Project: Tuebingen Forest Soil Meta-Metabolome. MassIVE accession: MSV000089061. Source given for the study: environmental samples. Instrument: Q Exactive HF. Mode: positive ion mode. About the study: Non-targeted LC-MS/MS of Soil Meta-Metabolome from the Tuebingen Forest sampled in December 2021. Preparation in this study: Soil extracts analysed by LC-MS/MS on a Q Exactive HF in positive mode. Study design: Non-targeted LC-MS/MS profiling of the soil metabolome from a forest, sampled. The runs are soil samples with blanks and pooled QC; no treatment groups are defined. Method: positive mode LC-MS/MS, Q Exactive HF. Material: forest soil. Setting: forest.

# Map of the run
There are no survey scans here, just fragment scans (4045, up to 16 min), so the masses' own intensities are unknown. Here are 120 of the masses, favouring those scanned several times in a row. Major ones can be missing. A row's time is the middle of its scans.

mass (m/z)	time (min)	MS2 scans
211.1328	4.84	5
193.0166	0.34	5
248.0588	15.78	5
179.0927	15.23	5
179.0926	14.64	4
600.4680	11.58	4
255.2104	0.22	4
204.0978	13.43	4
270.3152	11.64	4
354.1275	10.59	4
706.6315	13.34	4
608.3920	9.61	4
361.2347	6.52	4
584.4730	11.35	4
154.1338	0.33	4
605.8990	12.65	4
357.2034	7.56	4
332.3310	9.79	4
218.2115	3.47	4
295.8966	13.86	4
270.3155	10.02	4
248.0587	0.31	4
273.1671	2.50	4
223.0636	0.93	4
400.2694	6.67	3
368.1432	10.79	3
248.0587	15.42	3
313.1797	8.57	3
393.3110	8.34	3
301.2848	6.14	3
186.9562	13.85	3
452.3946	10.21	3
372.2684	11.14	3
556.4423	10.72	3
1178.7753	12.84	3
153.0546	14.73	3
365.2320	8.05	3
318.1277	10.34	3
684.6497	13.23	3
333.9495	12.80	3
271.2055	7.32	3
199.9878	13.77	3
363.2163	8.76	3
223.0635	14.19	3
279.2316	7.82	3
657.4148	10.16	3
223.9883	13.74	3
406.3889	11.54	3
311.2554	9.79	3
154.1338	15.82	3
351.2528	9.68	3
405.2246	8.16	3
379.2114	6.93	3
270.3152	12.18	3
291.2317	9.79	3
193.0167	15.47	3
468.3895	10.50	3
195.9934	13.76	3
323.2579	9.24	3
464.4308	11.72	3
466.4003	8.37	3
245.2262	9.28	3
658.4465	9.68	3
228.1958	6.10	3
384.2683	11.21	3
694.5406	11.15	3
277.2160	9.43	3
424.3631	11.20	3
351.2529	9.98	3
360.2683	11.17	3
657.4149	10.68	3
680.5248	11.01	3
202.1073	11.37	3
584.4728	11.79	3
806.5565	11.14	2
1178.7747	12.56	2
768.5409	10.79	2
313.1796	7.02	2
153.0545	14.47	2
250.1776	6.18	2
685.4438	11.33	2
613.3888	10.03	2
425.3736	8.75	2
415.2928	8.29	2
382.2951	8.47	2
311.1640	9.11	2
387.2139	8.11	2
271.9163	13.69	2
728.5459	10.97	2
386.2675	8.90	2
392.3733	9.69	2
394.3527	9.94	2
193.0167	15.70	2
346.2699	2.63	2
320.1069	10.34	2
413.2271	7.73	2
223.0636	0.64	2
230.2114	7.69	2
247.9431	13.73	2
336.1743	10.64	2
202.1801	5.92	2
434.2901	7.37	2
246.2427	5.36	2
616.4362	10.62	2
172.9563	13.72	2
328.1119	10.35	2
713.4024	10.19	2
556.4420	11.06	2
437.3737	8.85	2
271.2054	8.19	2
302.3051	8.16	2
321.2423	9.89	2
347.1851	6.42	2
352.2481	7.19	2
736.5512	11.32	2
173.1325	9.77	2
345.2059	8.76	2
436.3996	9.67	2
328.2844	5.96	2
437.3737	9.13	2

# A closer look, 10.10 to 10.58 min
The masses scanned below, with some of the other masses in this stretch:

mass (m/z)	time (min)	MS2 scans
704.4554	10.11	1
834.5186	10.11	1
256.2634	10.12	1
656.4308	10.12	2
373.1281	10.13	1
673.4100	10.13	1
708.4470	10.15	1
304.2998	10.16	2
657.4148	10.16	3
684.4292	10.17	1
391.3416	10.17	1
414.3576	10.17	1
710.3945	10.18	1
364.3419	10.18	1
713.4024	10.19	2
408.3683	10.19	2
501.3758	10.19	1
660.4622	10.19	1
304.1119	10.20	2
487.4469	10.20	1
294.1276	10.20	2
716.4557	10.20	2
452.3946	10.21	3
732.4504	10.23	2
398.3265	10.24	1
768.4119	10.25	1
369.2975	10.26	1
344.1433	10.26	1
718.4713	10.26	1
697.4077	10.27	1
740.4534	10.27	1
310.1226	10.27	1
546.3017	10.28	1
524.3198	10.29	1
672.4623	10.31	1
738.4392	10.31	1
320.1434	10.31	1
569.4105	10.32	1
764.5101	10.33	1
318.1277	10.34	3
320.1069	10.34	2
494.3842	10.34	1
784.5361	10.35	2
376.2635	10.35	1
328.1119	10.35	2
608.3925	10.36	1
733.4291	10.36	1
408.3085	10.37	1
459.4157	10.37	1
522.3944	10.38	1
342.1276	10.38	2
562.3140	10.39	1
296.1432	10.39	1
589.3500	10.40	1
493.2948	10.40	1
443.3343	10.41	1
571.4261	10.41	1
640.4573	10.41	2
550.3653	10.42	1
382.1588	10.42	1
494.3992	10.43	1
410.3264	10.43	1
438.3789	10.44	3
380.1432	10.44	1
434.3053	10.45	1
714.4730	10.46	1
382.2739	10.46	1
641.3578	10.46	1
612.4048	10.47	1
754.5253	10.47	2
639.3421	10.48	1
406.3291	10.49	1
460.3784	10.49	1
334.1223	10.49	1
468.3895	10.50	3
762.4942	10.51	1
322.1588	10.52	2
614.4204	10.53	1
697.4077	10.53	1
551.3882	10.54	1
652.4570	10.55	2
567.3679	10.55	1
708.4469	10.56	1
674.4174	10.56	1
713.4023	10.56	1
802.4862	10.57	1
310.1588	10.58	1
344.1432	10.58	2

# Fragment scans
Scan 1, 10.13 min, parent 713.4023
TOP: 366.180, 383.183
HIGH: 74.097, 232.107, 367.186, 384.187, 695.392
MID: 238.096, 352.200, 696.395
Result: No formula scored well. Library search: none.

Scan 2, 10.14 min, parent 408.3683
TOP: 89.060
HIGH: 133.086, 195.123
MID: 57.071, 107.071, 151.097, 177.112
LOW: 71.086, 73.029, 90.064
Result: Tentatively 2-[2-[2-(2-tetradecoxyethoxy)ethoxy]ethoxy]ethanol, CCCCCCCCCCCCCCOCCOCCOCCOCCO or a related isomer (C22H46O5, [M+NH4]+). (p = 0.64). Likely class: Organooxygen compounds.
Peak assignments: 195.123 C8H19O5+ | 151.097 C6H15O4+ | 107.071 C4H11O3+ | 73.029 C3H5O2+ | 71.086 C5H11+ | 57.071 C4H9+

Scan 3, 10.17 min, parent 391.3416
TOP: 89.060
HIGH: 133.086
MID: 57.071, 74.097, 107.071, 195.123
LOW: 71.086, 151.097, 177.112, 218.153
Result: Elutes with scan 2, and the two masses fit one molecule, C22H46O5, as [M+NH4]+ there and [M+H]+ here. [M+H]+ of C22H46O5; probably 2-[2-[2-(2-tetradecoxyethoxy)ethoxy]ethoxy]ethanol, CCCCCCCCCCCCCCOCCOCCOCCOCCO or a near isomer. (p = 0.70). Likely class: Organooxygen compounds.
Peak assignments: 195.123 C8H19O5+ (loss of C14H28) | 151.097 C6H15O4+ | 107.071 C4H11O3+ | 71.086 C5H11+ | 57.071 C4H9+

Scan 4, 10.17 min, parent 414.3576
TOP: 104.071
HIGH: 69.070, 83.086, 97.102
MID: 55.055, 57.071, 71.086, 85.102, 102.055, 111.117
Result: The ion is C24H48NO4+. (p = 1.00). Likely class: Carboxylic acids and derivatives.
Peak assignments: 111.117 C8H15+ | 104.071 C4H10NO2+ | 102.055 C4H8NO2+ | 97.102 C7H13+ | 85.102 C6H13+ | 83.086 C6H11+ | 71.086 C5H11+ | 69.070 C5H9+ | 57.071 C4H9+ | 55.055 C4H7+

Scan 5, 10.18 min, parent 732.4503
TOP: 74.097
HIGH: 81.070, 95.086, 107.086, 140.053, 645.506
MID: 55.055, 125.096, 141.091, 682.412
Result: By mass alone: 141.091 C8H13O2+, 125.096 C8H13O+, 107.086 C8H11+, 95.086 C7H11+. No formula scored well. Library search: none.

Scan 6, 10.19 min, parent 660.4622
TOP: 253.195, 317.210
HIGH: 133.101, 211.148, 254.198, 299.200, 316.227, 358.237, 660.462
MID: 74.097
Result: Ion formula probably C42H62NO5+. This ion alone may not settle the call. (p = 0.54).
Peak assignments: 660.462 C42H62NO5+ precursor | 358.237 C22H32NO3+ | 316.227 C20H30NO2+ | 299.200 C20H27O2+ | 253.195 C19H25+ | 211.148 C16H19+ | 74.097 C4H12N+

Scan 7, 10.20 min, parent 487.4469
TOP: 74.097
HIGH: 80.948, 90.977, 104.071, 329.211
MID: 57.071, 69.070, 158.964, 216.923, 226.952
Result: By mass alone: 104.071 C4H10NO2+, 69.070 C5H9+. No formula scored well. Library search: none.

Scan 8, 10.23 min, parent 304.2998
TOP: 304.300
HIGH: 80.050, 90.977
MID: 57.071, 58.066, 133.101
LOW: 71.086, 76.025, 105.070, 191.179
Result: Tentatively Cetylpyridinium, CCCCCCCCCCCCCCCC[n+]1ccccc1 or a related isomer (C21H38N, [M]+). (p = 0.54).
Peak assignments: 304.300 C21H38N+ precursor | 191.179 C14H23+ (loss of C7H15N) | 105.070 C8H9+ (loss of C13H29N) | 80.050 C5H6N+ | 71.086 C5H11+ | 58.066 C3H8N+ | 57.071 C4H9+

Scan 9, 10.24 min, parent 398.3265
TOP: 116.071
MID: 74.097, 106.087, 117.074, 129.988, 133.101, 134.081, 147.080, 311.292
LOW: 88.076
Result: The ion is C23H44NO4+. (p = 0.99).
Peak assignments: 147.080 C10H11O+ | 134.081 C5H12NO3+ | 116.071 C5H10NO2+ | 106.087 C4H12NO2+ | 88.076 C4H10NO+ | 74.097 C4H12N+

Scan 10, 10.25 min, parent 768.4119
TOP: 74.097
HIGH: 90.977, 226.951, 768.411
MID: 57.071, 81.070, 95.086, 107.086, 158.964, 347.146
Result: By mass alone: 107.086 C8H11+, 95.086 C7H11+, 81.070 C6H9+, 74.097 C4H12N+. No formula scored well. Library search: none.

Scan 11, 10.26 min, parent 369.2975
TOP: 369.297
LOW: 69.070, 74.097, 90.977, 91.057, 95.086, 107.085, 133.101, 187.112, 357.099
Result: Ion formula probably C20H42NaO4+. This ion alone may not settle the call.

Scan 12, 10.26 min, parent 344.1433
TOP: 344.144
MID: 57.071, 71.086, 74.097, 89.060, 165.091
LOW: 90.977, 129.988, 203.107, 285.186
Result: By mass alone: 89.060 C4H9O2+, 71.086 C5H11+. No formula scored well. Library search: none.

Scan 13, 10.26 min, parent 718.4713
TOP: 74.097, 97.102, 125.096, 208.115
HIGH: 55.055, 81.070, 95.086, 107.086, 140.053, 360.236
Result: By mass alone: 125.096 C8H13O+, 107.086 C8H11+, 97.102 C7H13+, 95.086 C7H11+. No formula scored well. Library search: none.

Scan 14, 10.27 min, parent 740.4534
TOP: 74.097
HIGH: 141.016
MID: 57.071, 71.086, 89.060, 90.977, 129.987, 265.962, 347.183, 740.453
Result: By mass alone: 89.060 C4H9O2+, 74.097 C4H12N+, 71.086 C5H11+. No formula scored well. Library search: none.

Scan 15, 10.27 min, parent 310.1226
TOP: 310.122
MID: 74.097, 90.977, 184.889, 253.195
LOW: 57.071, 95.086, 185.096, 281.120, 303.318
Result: By mass alone: 95.086 C7H11+. No formula scored well. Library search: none.

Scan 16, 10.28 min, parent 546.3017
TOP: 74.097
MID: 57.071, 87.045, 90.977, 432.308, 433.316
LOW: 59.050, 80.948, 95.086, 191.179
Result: By mass alone: 87.045 C4H7O2+, 74.097 C4H12N+. No formula scored well. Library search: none.

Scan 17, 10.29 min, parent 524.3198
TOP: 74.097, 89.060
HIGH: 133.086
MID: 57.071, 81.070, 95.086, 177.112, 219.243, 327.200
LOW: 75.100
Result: By mass alone: 89.060 C4H9O2+, 81.070 C6H9+. No formula scored well. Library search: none.

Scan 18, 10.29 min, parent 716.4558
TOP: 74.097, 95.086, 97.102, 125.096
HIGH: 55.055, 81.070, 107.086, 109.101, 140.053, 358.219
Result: By mass alone: 125.096 C8H13O+, 109.101 C8H13+, 107.086 C8H11+, 97.102 C7H13+, 95.086 C7H11+, 81.070 C6H9+, 74.097 C4H12N+. No formula scored well. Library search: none.

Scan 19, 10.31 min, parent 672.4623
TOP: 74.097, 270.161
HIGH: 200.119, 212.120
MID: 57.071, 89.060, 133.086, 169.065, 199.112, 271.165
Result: By mass alone: 89.060 C4H9O2+. No formula scored well. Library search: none.

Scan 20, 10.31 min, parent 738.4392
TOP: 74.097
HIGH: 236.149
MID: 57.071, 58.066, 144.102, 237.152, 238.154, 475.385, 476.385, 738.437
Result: By mass alone: 144.102 C7H14NO2+. No formula scored well. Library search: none.

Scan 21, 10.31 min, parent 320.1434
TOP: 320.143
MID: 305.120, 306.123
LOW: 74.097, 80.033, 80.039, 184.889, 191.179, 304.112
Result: Ion formula probably C24H18N+. (p = 0.51).
Candidates for C24H17N [M+H]+, with the chance of each: Cn1c2ccccc2c2c3c(c4ccccc4c21)-c1ccccc1C3: 12% | other: 88%
Peak assignments: 320.143 C24H18N+ precursor | 305.120 C23H15N+• | 304.112 C23H14N+ (loss of CH4)

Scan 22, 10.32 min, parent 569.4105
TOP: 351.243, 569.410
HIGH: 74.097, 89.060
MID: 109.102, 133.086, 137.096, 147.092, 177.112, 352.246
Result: By mass alone: 147.092 C9H11N2+, 137.096 C9H13O+, 109.102 C8H13+, 89.060 C4H9O2+. No formula scored well. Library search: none.

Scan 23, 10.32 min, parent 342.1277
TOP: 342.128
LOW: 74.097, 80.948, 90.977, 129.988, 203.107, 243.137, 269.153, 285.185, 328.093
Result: No formula scored well. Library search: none.

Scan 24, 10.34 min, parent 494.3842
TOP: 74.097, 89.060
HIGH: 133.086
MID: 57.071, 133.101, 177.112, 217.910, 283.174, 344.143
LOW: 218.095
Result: Ion formula probably C29H52NO5+. (p = 0.51).
Peak assignments: 74.097 C4H12N+ | 57.071 C4H9+

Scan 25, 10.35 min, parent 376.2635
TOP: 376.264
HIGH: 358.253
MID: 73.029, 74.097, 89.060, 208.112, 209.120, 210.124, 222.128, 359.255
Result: Neutral losses: H2O to 358.253. By mass alone: 89.060 C4H9O2+, 74.097 C4H12N+, 73.029 C3H5O2+. No formula scored well. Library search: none.

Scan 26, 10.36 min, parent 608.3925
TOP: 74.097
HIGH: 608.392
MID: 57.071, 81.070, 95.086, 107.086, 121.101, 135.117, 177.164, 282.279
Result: Ion formula probably C35H55NNaO6+. This ion alone may not settle the call. (p = 0.56).
Peak assignments: 608.392 C35H55NNaO6+ precursor | 282.279 C18H36NO+ | 177.164 C13H21+ | 135.117 C10H15+ | 107.086 C8H11+ | 95.086 C7H11+ | 81.070 C6H9+ | 74.097 C4H12N+ | 57.071 C4H9+

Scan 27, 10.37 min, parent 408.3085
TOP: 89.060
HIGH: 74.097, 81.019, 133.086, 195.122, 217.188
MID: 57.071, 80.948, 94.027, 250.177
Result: Ion formula probably C22H43NNaO4+. (p = 0.72).
Peak assignments: 94.027 C3H5NNaO+ | 74.097 C4H12N+ | 57.071 C4H9+

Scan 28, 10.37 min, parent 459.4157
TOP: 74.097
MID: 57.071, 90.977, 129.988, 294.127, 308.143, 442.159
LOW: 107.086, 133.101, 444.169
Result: By mass alone: 74.097 C4H12N+. Candidate ion formulas, none certain: C26H55N2O4+, score 0.13. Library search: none.

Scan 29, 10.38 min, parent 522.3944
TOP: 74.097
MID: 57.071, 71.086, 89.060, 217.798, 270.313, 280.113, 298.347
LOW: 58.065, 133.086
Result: Ion formula probably C34H52NO3+. This ion alone may not settle the call. (p = 0.55).
Peak assignments: 298.347 C20H44N+ | 74.097 C4H12N+ | 71.086 C5H11+ | 58.065 C3H8N+ | 57.071 C4H9+

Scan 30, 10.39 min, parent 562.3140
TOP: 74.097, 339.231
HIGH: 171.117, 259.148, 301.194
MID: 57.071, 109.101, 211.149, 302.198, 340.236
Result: Ion formula probably C27H49NO9P+. The call may need more than this one scan. (p = 0.54).
Peak assignments: 259.148 C20H19+ | 211.149 C16H19+ | 171.117 C13H15+ | 109.101 C8H13+ | 74.097 C4H12N+ | 57.071 C4H9+

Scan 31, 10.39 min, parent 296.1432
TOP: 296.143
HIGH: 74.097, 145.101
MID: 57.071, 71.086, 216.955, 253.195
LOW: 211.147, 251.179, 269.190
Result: By mass alone: 145.101 C11H13+, 71.086 C5H11+. No formula scored well. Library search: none.

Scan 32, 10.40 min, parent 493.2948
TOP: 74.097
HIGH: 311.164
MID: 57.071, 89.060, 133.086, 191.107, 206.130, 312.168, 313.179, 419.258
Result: By mass alone: 89.060 C4H9O2+. No formula scored well. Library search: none.

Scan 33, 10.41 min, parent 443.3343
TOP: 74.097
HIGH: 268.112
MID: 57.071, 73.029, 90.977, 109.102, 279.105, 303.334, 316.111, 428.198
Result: By mass alone: 109.102 C8H13+, 74.097 C4H12N+, 73.029 C3H5O2+. No formula scored well. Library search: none.

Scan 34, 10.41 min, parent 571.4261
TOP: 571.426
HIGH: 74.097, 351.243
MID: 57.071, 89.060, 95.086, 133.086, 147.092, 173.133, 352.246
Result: By mass alone: 173.133 C13H17+, 147.092 C9H11N2+, 95.086 C7H11+, 89.060 C4H9O2+. No formula scored well. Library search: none.

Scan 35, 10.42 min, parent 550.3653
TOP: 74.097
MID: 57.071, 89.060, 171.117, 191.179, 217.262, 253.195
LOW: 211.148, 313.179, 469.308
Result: By mass alone: 171.117 C13H15+, 89.060 C4H9O2+, 74.097 C4H12N+. Candidate ion formulas, none certain: C31H53NO5P+, score 0.20. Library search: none.

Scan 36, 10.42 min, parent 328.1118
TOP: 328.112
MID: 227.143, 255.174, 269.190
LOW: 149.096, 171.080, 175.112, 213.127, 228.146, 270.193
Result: By mass alone: 171.080 C12H11O+, 149.096 C10H13O+. No formula scored well. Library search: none.

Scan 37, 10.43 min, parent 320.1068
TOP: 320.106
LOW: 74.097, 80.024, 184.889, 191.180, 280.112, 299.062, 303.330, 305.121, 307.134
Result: By mass alone: 80.024 C3H2N3+. No formula scored well. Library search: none.

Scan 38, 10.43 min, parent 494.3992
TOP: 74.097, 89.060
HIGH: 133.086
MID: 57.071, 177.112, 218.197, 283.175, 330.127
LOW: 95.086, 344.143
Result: Ion formula probably C33H52NO2+. (p = 0.59).
Peak assignments: 74.097 C4H12N+ | 57.071 C4H9+

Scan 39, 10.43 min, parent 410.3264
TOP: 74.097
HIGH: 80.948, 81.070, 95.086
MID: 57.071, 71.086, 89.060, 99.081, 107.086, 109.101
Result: The ion is C24H44NO4+. (p = 0.98).
Peak assignments: 109.101 C8H13+ | 107.086 C8H11+ | 99.081 C6H11O+ | 95.086 C7H11+ | 81.070 C6H9+ | 71.086 C5H11+ | 57.071 C4H9+

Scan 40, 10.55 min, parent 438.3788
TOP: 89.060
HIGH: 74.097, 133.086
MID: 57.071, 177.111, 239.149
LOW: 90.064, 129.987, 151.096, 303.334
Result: The ion is C23H52NO6+. (p = 0.97). Likely class: Organooxygen compounds.
Peak assignments: 239.149 C10H23O6+ (loss of C13H29N) | 151.096 C6H15O4+ | 57.071 C4H9+

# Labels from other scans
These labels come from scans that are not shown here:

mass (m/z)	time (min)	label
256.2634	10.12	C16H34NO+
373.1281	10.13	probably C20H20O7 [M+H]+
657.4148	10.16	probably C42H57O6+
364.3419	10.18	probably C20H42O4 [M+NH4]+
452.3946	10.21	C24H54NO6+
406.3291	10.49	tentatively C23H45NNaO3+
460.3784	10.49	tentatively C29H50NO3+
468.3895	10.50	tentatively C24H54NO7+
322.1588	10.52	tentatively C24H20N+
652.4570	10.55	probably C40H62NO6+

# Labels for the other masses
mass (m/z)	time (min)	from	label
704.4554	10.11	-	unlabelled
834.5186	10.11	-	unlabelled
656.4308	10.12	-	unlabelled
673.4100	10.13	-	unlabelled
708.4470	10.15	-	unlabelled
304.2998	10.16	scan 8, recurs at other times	tentatively Cetylpyridinium or an isomer, C21H38N [M]+, usually a lab contaminant (perhaps background, or a peak's tail)
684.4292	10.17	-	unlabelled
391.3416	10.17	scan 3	likely 2-[2-[2-(2-tetradecoxyethoxy)ethoxy]ethoxy]ethanol or an isomer, C22H46O5 [M+H]+, usually a lab contaminant
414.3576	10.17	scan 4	C24H48NO4+
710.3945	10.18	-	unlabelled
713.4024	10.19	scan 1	unlabelled
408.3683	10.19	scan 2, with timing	probably [M+NH4]+ of the molecule that gives 391.3416 (C22H46O5), usually a lab contaminant
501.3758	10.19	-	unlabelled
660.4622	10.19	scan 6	tentatively C42H62NO5+
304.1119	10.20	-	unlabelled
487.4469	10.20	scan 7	unlabelled
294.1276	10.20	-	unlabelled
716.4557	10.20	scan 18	unlabelled
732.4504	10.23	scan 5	unlabelled
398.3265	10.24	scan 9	C23H44NO4+
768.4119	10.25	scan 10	unlabelled
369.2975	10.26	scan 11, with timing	probably [M+Na]+ of the molecule that gives 364.3419 (C20H42O4)
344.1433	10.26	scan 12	unlabelled
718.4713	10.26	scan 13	unlabelled
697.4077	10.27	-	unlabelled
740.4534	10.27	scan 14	unlabelled
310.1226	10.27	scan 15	unlabelled
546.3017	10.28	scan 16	unlabelled
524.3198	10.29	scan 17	unlabelled
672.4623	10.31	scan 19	unlabelled
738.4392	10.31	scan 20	unlabelled
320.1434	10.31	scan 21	tentatively C24H18N+
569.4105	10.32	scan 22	unlabelled
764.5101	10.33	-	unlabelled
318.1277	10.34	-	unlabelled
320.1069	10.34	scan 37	unlabelled
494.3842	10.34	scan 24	tentatively C29H52NO5+
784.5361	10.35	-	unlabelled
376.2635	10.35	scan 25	unlabelled
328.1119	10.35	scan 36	unlabelled
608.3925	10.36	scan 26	tentatively C35H55NNaO6+
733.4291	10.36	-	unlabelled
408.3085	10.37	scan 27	tentatively C22H43NNaO4+
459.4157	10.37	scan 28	unlabelled
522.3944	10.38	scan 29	tentatively C34H52NO3+
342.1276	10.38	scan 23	unlabelled
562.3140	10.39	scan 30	tentatively C27H49NO9P+
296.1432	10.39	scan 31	unlabelled
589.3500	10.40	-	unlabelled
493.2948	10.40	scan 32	unlabelled
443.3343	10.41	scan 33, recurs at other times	unlabelled (perhaps background, or a peak's tail)
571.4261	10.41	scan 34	unlabelled
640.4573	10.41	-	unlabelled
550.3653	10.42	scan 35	unlabelled
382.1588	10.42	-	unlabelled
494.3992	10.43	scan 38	tentatively C33H52NO2+
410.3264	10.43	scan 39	C24H44NO4+
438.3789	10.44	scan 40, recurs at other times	C23H52NO6+ (perhaps background, or a peak's tail)
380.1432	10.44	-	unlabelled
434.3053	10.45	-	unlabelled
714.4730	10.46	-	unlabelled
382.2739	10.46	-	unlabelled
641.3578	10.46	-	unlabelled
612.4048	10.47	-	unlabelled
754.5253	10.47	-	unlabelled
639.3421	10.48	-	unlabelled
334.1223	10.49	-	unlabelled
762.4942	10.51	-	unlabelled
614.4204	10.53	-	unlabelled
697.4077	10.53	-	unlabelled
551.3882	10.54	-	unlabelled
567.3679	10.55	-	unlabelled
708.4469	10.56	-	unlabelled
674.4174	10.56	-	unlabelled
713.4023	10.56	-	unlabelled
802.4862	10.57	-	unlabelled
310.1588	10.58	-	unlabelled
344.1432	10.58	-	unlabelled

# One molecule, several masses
- At 10.17 min, 2 masses probably come from one molecule, likely 2-[2-[2-(2-tetradecoxyethoxy)ethoxy]ethoxy]ethanol or an isomer (C22H46O5), usually a lab contaminant: 391.3416 [M+H]+ and 408.3683 [M+NH4]+.
- At 10.18 min, 2 masses probably come from one molecule, C20H42O4: 364.3419 [M+NH4]+ and 369.2975 [M+Na]+.